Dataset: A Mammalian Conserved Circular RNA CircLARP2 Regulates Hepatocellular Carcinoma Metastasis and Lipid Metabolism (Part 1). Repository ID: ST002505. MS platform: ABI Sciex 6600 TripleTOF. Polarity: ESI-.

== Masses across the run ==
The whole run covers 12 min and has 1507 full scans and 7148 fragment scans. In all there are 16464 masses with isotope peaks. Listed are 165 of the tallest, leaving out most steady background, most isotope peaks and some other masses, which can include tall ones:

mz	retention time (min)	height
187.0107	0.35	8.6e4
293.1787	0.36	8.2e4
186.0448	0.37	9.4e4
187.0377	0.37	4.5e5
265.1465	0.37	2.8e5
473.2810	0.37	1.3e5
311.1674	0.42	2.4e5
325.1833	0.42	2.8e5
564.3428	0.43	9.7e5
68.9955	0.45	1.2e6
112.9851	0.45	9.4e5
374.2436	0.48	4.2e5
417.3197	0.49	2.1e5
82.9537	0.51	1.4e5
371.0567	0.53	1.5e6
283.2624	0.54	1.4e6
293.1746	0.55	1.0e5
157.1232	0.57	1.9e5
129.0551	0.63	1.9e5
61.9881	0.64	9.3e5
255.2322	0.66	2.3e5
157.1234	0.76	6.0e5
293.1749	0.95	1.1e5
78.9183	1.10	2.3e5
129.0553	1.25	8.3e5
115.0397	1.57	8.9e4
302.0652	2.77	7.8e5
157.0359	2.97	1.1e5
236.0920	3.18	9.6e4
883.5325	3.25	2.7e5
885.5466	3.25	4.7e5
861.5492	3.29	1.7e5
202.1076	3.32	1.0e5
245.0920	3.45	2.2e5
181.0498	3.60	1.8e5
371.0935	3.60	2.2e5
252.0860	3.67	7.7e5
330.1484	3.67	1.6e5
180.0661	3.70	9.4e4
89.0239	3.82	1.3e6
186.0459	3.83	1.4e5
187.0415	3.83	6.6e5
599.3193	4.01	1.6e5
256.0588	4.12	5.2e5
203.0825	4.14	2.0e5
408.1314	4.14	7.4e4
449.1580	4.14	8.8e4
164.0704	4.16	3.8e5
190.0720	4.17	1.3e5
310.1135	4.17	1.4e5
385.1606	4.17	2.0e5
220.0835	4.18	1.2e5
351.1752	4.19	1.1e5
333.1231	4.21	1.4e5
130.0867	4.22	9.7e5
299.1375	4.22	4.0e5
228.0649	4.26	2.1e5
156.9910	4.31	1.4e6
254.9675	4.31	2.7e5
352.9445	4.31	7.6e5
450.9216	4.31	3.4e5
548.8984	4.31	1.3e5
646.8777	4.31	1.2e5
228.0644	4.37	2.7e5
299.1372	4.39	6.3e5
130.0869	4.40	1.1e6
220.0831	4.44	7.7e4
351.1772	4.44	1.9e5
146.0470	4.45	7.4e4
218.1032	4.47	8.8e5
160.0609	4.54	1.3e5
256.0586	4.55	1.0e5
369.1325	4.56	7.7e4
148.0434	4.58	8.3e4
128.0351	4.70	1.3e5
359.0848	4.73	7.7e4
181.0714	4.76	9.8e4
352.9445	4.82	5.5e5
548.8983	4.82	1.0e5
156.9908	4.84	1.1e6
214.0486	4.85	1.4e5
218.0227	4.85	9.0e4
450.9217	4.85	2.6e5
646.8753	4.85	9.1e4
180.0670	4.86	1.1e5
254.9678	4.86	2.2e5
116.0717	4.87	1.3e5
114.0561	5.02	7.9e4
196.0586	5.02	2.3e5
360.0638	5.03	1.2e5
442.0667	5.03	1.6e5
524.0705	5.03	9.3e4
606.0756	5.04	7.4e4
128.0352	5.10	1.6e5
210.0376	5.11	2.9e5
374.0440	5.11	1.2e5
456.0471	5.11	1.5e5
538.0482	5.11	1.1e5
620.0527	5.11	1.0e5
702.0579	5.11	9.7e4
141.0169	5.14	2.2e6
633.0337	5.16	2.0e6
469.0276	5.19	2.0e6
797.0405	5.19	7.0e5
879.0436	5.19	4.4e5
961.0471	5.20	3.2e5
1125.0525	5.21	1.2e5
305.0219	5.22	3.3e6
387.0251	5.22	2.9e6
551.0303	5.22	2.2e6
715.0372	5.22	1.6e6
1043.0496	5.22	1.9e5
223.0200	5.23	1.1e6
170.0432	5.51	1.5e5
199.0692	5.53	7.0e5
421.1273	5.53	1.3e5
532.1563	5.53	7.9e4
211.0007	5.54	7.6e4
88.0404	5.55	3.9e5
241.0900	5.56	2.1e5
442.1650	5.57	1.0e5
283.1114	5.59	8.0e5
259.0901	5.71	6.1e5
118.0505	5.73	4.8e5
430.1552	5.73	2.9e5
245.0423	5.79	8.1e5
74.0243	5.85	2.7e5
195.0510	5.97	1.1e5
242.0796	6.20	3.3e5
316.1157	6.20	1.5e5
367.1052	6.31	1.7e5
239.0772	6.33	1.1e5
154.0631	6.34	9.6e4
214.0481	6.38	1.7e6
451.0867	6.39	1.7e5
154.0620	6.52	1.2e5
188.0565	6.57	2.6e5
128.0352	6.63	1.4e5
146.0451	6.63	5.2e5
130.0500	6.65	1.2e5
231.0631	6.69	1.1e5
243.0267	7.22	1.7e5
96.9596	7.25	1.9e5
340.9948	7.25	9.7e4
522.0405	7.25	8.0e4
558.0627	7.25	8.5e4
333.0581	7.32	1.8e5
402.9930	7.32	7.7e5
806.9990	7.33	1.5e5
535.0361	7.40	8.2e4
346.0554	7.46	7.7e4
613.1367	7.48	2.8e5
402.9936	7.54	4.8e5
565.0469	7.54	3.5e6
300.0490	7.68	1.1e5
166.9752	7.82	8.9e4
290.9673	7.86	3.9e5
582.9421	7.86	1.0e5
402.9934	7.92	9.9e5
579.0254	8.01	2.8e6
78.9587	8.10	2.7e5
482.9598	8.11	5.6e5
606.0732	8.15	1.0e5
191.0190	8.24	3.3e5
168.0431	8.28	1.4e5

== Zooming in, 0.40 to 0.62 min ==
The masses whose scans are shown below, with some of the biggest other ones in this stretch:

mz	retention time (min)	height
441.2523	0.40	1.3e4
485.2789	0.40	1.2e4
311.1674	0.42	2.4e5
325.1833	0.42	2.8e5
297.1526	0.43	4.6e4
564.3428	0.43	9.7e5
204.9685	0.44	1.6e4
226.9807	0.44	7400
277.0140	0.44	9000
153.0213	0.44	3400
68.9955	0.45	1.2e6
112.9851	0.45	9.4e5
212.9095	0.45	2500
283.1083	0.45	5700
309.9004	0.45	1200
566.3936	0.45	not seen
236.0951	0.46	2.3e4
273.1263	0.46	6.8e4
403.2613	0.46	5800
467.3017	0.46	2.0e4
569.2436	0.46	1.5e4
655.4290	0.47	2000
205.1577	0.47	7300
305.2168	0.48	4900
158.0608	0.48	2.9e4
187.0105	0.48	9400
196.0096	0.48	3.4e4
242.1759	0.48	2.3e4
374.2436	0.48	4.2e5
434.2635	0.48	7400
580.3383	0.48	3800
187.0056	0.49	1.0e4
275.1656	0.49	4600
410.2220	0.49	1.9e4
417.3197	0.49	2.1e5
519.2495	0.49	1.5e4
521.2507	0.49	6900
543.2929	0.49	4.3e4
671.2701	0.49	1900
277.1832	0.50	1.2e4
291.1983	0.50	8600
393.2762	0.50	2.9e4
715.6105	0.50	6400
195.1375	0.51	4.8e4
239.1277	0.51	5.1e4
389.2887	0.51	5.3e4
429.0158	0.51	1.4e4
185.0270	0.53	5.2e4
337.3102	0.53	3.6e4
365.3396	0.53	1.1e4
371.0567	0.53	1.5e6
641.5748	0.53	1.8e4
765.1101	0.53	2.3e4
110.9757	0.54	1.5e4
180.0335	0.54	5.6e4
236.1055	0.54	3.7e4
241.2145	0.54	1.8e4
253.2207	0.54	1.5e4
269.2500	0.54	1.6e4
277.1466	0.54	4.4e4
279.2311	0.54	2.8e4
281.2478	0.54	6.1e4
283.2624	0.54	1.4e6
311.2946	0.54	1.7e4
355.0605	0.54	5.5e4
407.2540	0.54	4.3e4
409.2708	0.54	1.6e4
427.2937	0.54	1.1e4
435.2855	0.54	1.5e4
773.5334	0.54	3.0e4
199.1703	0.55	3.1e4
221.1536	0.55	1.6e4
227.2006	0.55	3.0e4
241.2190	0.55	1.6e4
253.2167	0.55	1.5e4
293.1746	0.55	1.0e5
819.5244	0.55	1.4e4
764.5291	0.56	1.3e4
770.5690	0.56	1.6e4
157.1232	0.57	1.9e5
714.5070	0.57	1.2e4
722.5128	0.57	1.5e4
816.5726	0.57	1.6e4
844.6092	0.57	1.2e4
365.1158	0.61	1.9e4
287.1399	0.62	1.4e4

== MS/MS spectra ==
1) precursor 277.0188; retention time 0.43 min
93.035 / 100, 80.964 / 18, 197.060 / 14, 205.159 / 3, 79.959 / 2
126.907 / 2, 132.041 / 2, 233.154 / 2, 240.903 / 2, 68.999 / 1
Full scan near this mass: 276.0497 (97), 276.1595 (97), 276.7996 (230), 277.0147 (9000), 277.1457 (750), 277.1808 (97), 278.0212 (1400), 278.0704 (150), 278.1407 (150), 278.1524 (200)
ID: Likely formula C13H10O5S ([M-H]-, ion C13H9O5S-).
Ranked candidates for C13H10O5S [M-H]-: 2-phenoxycarbonylbenzenesulfonic acid, O=C(Oc1ccccc1)c1ccccc1S(=O)(=O)O (25%); 2-(2-hydroxybenzoyl)benzenesulfonic acid, O=C(c1ccccc1O)c1ccccc1S(=O)(=O)O (19%); O=C(c1ccc(O)cc1)c1ccccc1S(=O)(=O)O (in silico) (4%); not listed (52%)
Assigned peaks: m/z 197.060 C13H9O2-; m/z 93.035 C6H5O-; m/z 80.964 HO3S-

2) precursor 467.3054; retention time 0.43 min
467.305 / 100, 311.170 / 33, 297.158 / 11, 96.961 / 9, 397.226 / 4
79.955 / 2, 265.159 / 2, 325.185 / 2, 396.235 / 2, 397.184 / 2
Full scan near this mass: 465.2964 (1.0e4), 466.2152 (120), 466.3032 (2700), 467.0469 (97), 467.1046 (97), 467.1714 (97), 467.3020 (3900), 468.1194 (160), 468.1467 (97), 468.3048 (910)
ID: Best ion formula, uncertain: C27H45O4S-. What was isolated is the M+2 isotope of that ion.

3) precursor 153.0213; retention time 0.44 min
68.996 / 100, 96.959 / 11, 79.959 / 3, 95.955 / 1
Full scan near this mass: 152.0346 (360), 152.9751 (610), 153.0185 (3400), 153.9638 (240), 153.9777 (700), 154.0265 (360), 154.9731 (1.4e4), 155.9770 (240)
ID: Composition C4H9O4S-; not identified further. A better scan would help confirm this. Some main peaks are unassigned, so the spectrum may be mixed.

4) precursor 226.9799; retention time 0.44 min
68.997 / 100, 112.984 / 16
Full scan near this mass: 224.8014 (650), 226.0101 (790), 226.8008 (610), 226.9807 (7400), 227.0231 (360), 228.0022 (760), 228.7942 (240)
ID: Composition C4HF6O4-; not identified further. A better scan would help confirm this.
Assigned peaks: m/z 112.984 C2F3O2-

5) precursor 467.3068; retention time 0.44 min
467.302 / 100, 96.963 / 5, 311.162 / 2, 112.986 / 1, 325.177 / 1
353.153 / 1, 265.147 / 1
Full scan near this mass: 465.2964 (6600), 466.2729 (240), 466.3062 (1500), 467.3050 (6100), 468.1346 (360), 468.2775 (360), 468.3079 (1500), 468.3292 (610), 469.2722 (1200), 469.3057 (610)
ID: Best ion formula, uncertain: C27H45O4S-. What was isolated is the M+2 isotope of that ion.

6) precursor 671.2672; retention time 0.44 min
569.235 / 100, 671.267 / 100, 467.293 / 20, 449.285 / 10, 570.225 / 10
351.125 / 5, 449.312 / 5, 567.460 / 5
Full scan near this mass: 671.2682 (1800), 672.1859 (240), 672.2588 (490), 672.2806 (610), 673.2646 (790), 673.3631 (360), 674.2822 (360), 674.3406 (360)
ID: Candidate ion formulas, none certain: C28H48O16P- 0.42.

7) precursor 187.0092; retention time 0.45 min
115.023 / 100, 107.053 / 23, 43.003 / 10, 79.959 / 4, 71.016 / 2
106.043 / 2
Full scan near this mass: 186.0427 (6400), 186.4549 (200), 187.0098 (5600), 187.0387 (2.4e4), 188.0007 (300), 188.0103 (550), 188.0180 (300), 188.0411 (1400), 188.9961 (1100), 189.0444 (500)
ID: [M-H]- of C7H8O4S; best candidate, uncertain: p-Cresol sulfate, Cc1ccc(OS(=O)(=O)O)cc1. Likely class: Organic sulfuric acids and derivatives. A better scan would help confirm this. The spectrum may be mixed.
Ranked candidates for C7H8O4S [M-H]-: p-Cresol sulfate, Cc1ccc(OS(=O)(=O)O)cc1 (64%); o-cresol sulfate, Cc1ccccc1OS(=O)(=O)O (4%); not listed (32%)
Assigned peaks: m/z 115.023 C5H7OS-

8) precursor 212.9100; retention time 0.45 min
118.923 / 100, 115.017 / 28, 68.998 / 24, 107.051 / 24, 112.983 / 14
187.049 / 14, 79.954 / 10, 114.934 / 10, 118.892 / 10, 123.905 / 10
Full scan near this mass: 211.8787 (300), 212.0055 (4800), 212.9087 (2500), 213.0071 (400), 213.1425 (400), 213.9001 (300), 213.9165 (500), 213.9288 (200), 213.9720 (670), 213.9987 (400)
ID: Likely inorganic or metal-containing ion. A better scan would help confirm this.

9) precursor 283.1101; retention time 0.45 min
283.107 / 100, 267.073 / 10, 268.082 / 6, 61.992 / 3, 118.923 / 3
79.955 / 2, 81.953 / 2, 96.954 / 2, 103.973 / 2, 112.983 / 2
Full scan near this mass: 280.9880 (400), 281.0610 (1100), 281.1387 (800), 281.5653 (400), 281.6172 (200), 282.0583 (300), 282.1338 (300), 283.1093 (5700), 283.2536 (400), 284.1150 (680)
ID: Best ion formula, uncertain: C16H15N2O3-. A better scan would help confirm this.

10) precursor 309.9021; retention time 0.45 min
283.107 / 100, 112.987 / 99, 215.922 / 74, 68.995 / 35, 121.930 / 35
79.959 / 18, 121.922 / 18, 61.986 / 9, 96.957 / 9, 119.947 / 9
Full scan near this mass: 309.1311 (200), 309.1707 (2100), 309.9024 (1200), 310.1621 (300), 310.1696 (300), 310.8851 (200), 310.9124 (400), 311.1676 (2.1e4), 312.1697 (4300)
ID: Likely inorganic or metal-containing ion.

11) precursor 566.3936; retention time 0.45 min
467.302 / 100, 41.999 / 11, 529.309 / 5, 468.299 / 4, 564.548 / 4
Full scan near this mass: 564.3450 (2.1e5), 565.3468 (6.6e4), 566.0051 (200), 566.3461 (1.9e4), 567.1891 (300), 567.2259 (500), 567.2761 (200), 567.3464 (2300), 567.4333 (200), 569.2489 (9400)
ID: Candidate ion formulas, none certain: C28H56NO10- 0.24.

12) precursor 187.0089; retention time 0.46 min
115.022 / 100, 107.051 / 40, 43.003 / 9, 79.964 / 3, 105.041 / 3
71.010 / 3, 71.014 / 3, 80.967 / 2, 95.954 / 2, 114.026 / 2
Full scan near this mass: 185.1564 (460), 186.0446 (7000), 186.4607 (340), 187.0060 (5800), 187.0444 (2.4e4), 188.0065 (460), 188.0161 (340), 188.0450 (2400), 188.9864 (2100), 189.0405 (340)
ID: Candidate ion formulas, none certain: C7H7O4S- 0.43. Precursor loses SO3 to 107.051. The spectrum may be mixed.

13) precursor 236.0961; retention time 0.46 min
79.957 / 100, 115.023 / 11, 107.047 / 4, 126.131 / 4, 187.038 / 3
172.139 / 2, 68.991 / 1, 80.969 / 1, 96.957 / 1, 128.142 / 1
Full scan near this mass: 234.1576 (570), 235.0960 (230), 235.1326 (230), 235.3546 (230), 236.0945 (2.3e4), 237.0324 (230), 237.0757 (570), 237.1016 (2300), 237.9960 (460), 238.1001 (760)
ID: Likely formula C9H19NO4S ([M-H]-, ion C9H18NO4S-).
Ranked candidates for C9H19NO4S [M-H]-: (dibutylamino)-oxomethanesulfonic acid, CCCCN(CCCC)C(=O)S(=O)(=O)O (11%); not listed (89%)
Assigned peaks: m/z 115.023 C5H7OS-

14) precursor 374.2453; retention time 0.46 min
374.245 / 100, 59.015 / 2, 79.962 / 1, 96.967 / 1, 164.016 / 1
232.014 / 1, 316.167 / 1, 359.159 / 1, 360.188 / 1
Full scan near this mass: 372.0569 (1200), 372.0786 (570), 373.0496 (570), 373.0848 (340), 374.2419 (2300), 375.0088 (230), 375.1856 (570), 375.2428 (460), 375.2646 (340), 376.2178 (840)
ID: Best ion formula, uncertain: C21H32N3O3-. A better scan would help confirm this.

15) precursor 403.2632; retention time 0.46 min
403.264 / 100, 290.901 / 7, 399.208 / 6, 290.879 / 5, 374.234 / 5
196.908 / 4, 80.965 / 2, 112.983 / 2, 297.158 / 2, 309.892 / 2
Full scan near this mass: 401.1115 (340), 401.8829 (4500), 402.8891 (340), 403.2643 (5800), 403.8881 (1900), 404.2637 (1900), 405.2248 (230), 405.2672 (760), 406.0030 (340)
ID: Best ion formula, uncertain: C20H39N2O4S-. This ion alone may not settle the call.

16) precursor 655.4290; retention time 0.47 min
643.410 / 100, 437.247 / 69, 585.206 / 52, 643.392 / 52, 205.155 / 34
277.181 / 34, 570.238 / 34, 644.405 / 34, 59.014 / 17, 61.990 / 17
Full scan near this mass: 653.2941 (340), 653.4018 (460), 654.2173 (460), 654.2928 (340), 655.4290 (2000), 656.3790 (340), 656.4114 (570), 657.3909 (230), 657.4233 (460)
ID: Best ion formula, uncertain: C39H59O8-. A better scan would help confirm this.

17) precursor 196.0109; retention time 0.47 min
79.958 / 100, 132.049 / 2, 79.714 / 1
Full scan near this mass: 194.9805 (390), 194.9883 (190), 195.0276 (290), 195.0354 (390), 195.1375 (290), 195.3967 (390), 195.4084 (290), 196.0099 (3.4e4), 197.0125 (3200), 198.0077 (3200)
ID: Likely formula C5H11NO3S2 ([M-H]-, ion C5H10NO3S2-).
Ranked candidates for C5H11NO3S2 [M-H]-: CCN(CC)C(=S)S(=O)(=O)O (in silico) (15%); not listed (85%)

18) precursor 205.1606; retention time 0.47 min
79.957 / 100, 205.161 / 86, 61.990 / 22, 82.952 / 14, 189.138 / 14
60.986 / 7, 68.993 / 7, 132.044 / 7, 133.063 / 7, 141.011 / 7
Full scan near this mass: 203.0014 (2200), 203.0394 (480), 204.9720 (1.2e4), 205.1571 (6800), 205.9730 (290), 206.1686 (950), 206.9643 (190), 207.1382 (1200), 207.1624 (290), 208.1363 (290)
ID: Composition C14H21O-; not identified further. A better scan would help confirm this. Some main peaks are unassigned, so the spectrum may be mixed.

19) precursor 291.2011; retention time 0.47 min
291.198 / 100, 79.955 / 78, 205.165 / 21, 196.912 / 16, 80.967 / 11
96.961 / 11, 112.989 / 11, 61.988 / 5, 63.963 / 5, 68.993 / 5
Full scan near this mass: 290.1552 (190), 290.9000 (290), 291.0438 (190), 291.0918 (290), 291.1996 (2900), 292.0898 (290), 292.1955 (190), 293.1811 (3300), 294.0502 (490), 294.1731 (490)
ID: Composition C15H31O3S-; not identified further. A better scan would help confirm this. Some main peaks are unassigned, so the spectrum may be mixed.

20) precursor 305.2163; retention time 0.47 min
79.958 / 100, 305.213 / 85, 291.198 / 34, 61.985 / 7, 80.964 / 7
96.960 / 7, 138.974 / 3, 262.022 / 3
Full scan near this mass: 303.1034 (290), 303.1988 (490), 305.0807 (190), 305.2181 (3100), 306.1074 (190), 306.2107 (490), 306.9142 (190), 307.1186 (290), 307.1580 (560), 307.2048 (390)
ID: [M-H]- of C16H34O3S; a weak lead is 1-Hexadecanesulfonic acid, CCCCCCCCCCCCCCCCS(=O)(=O)O or something close to it.
Assigned peaks: m/z 305.213 precursor; m/z 291.198 C15H31O3S-

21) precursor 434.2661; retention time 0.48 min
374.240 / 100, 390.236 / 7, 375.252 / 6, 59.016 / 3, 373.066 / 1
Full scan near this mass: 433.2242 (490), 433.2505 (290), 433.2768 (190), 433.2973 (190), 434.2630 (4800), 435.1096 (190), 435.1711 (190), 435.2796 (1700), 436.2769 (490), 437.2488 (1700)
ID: Elutes with scan 14, and the two masses fit one molecule, C21H33N3O3, as [M-H]- there and [M+CH3COO]- here. The ion is then C23H36N3O5-.

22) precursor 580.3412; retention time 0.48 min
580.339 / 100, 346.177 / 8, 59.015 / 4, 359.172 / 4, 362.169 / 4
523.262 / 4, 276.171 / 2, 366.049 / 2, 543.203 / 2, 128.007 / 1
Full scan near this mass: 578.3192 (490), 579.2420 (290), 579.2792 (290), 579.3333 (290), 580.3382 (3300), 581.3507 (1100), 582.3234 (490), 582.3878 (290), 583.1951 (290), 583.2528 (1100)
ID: Fragments with one fitting formula: 59.015 C2H3O2-.

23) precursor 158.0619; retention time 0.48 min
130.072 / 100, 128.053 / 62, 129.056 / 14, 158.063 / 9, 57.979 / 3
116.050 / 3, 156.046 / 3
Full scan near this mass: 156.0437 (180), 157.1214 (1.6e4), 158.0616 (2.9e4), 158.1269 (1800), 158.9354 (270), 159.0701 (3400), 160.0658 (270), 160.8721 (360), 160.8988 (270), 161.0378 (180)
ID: Likely formula C10H9NO ([M-H]-, ion C10H8NO-). Some main peaks are unassigned, so the spectrum may be mixed.

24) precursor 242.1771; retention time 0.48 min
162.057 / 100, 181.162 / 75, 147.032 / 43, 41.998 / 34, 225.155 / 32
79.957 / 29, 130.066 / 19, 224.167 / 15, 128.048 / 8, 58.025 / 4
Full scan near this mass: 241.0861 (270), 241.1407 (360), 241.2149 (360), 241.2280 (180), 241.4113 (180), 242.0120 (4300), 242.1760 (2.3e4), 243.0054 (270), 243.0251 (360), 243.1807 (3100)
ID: Likely formula C13H25NO3 ([M-H]-, ion C13H24NO3-). Some main peaks are unassigned, so the spectrum may be mixed.

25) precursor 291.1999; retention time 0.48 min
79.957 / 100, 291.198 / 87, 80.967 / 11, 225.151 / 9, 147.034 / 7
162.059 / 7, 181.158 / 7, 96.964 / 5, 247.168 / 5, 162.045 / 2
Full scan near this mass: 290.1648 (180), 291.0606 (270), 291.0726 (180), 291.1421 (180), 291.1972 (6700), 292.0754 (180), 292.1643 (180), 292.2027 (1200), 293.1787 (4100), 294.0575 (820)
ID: Likely formula C15H32O3S ([M-H]-, ion C15H31O3S-). Likely class: Organic sulfonic acids and derivatives. A better scan would help confirm this.
Ranked candidates for C15H32O3S [M-H]-: pentadecane-1-sulfonic acid, CCCCCCCCCCCCCCCS(=O)(=O)O (23%); not listed (77%)
Assigned peaks: m/z 291.198 precursor; m/z 181.158 C12H21O-

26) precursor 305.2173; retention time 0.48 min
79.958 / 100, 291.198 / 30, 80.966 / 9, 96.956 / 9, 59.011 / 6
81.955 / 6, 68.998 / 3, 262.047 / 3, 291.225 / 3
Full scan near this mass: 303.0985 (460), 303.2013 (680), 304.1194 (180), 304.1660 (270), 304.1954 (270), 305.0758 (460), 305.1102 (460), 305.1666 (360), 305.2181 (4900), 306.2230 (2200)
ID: No annotation.

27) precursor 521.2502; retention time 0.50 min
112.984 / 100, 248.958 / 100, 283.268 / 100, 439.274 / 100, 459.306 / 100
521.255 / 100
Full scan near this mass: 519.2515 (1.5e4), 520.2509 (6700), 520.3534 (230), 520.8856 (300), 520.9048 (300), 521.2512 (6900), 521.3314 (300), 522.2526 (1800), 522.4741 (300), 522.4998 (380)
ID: Composition C22H41F3O8P-; not identified further. This ion alone may not settle the call.

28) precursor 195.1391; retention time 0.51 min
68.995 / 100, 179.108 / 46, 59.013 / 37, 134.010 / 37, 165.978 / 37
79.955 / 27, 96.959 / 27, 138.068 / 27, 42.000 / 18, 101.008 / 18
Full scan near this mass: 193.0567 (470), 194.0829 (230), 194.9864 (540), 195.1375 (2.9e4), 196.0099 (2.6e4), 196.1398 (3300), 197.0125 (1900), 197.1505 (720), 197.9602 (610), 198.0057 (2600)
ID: Likely formula C12H20O2 ([M-H]-, ion C12H19O2-). Some main peaks are unassigned, so the spectrum may be mixed.

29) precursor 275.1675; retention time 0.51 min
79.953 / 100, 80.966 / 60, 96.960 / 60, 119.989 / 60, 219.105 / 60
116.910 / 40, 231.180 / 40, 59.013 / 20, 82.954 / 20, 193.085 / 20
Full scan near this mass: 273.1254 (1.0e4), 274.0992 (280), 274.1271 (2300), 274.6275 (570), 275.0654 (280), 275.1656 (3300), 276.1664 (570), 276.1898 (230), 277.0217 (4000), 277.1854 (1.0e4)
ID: Precursor loses C4H8 to 219.105. Fragments with one fitting formula: 59.013 C2H3O2-.

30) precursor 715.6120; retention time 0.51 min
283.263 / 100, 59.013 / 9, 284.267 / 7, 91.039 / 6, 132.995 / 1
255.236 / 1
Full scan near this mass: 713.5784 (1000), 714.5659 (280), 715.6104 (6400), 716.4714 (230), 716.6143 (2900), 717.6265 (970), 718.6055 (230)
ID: Fragments with one fitting formula: 91.039 C3H7O3-, 59.013 C2H3O2-.

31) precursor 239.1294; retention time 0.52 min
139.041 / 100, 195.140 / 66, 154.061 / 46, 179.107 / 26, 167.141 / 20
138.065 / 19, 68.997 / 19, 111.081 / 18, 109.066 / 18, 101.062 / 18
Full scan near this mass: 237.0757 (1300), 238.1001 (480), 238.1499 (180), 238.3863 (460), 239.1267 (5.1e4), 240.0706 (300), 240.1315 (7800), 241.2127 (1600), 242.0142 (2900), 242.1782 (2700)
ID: Composition C13H19O4-; not identified further.
Assigned peaks: m/z 195.140 C12H19O2-; m/z 179.107 C11H15O2-; m/z 139.041 C7H7O3-; m/z 111.081 C7H11O-; m/z 109.066 C7H9O-; m/z 101.062 C5H9O2-; m/z 68.997 C3HO2-

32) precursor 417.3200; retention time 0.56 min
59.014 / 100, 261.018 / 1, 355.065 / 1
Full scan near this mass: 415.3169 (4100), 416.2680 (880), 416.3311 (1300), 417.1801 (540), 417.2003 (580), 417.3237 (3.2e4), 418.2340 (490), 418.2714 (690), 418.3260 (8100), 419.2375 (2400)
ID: Composition C23H45O6-; not identified further. A better scan would help confirm this.
Assigned peaks: m/z 59.014 C2H3O2-

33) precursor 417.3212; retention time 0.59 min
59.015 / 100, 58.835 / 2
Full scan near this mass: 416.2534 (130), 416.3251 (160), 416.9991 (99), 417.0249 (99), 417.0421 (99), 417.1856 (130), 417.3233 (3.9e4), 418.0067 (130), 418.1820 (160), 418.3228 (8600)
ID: Composition C23H45O6-; not identified further. A better scan would help confirm this.
Assigned peaks: m/z 59.015 C2H3O2-

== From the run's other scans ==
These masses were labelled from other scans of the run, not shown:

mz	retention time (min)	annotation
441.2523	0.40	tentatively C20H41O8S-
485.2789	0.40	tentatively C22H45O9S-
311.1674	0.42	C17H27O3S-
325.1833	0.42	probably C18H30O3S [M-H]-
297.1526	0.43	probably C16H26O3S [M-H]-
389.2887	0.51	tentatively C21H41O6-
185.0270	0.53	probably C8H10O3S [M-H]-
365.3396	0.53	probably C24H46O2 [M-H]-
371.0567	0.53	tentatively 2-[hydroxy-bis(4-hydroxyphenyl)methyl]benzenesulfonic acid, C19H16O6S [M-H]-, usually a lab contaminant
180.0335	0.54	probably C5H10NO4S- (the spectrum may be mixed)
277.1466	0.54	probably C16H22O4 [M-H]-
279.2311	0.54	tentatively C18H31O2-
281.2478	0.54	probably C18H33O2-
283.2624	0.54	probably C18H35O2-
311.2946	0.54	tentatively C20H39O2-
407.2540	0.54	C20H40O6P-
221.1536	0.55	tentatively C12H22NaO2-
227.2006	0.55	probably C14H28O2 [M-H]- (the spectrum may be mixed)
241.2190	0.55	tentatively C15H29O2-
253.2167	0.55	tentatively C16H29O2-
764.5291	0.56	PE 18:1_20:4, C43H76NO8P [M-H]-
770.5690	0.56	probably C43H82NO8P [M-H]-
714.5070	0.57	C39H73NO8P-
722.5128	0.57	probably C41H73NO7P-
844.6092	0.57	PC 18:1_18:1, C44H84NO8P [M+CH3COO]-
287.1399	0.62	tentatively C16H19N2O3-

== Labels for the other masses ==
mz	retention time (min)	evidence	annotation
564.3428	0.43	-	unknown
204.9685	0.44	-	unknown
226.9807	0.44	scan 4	probably C4HF6O4-
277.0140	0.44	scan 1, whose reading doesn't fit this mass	unknown
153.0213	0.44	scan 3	probably C4H9O4S- (the spectrum may be mixed)
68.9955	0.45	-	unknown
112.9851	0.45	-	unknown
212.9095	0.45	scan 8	probably an inorganic or metal-containing ion
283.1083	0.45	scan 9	tentatively C16H15N2O3-
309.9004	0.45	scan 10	probably an inorganic or metal-containing ion
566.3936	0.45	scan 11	unknown
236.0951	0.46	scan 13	probably C9H19NO4S [M-H]-
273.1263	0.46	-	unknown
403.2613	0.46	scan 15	tentatively C20H39N2O4S-
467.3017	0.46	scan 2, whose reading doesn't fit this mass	unknown
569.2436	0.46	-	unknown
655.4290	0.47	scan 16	tentatively C39H59O8-
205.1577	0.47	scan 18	probably C14H21O- (the spectrum may be mixed)
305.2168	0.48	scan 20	tentatively 1-Hexadecanesulfonic acid or an isomer, C16H34O3S [M-H]-, usually a lab contaminant
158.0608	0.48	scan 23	probably C10H9NO [M-H]- (the spectrum may be mixed)
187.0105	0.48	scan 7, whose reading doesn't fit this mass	unknown
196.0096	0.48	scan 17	probably C5H11NO3S2 [M-H]-
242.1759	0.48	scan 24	probably C13H25NO3 [M-H]- (the spectrum may be mixed)
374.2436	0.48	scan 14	tentatively C21H32N3O3-, which with 434.2635 and 410.2220 fits [M-H]- of C21H33N3O3
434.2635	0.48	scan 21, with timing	probably [M+CH3COO]- of the molecule that gives 374.2436 (tentatively C21H33N3O3)
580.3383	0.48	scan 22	unknown
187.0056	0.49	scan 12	unknown
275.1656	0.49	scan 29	unknown
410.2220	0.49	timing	probably [M+Cl]- of the molecule that gives 374.2436 (tentatively C21H33N3O3)
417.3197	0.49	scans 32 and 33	probably C23H45O6-
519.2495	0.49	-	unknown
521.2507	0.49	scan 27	probably C22H41F3O8P-
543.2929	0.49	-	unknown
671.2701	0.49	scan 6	unknown
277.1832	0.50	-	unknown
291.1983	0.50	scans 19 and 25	probably C15H32O3S [M-H]-
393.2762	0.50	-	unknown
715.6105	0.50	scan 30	unknown
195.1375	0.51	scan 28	probably C12H20O2 [M-H]- (the spectrum may be mixed)
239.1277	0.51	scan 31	C13H19O4-
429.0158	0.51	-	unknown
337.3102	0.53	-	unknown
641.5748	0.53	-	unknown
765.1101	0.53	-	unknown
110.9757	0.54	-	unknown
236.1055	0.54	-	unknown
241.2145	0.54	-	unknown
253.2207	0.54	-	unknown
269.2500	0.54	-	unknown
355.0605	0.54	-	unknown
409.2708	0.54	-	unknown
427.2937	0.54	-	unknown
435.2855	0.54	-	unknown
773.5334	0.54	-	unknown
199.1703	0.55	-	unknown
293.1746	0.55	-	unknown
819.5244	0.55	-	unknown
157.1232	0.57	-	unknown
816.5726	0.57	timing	probably [M+HCOO]- of the molecule that gives 770.5690 (C43H82NO8P)
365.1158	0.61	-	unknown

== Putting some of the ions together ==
- At 0.48 min, 3 masses probably come from one molecule, C21H33N3O3: 374.2436 [M-H]-, 434.2635 [M+CH3COO]- and 410.2220 [M+Cl]-.
- At 0.56 min, 2 masses probably come from one molecule, C43H82NO8P: 770.5690 [M-H]- and 816.5726 [M+HCOO]-.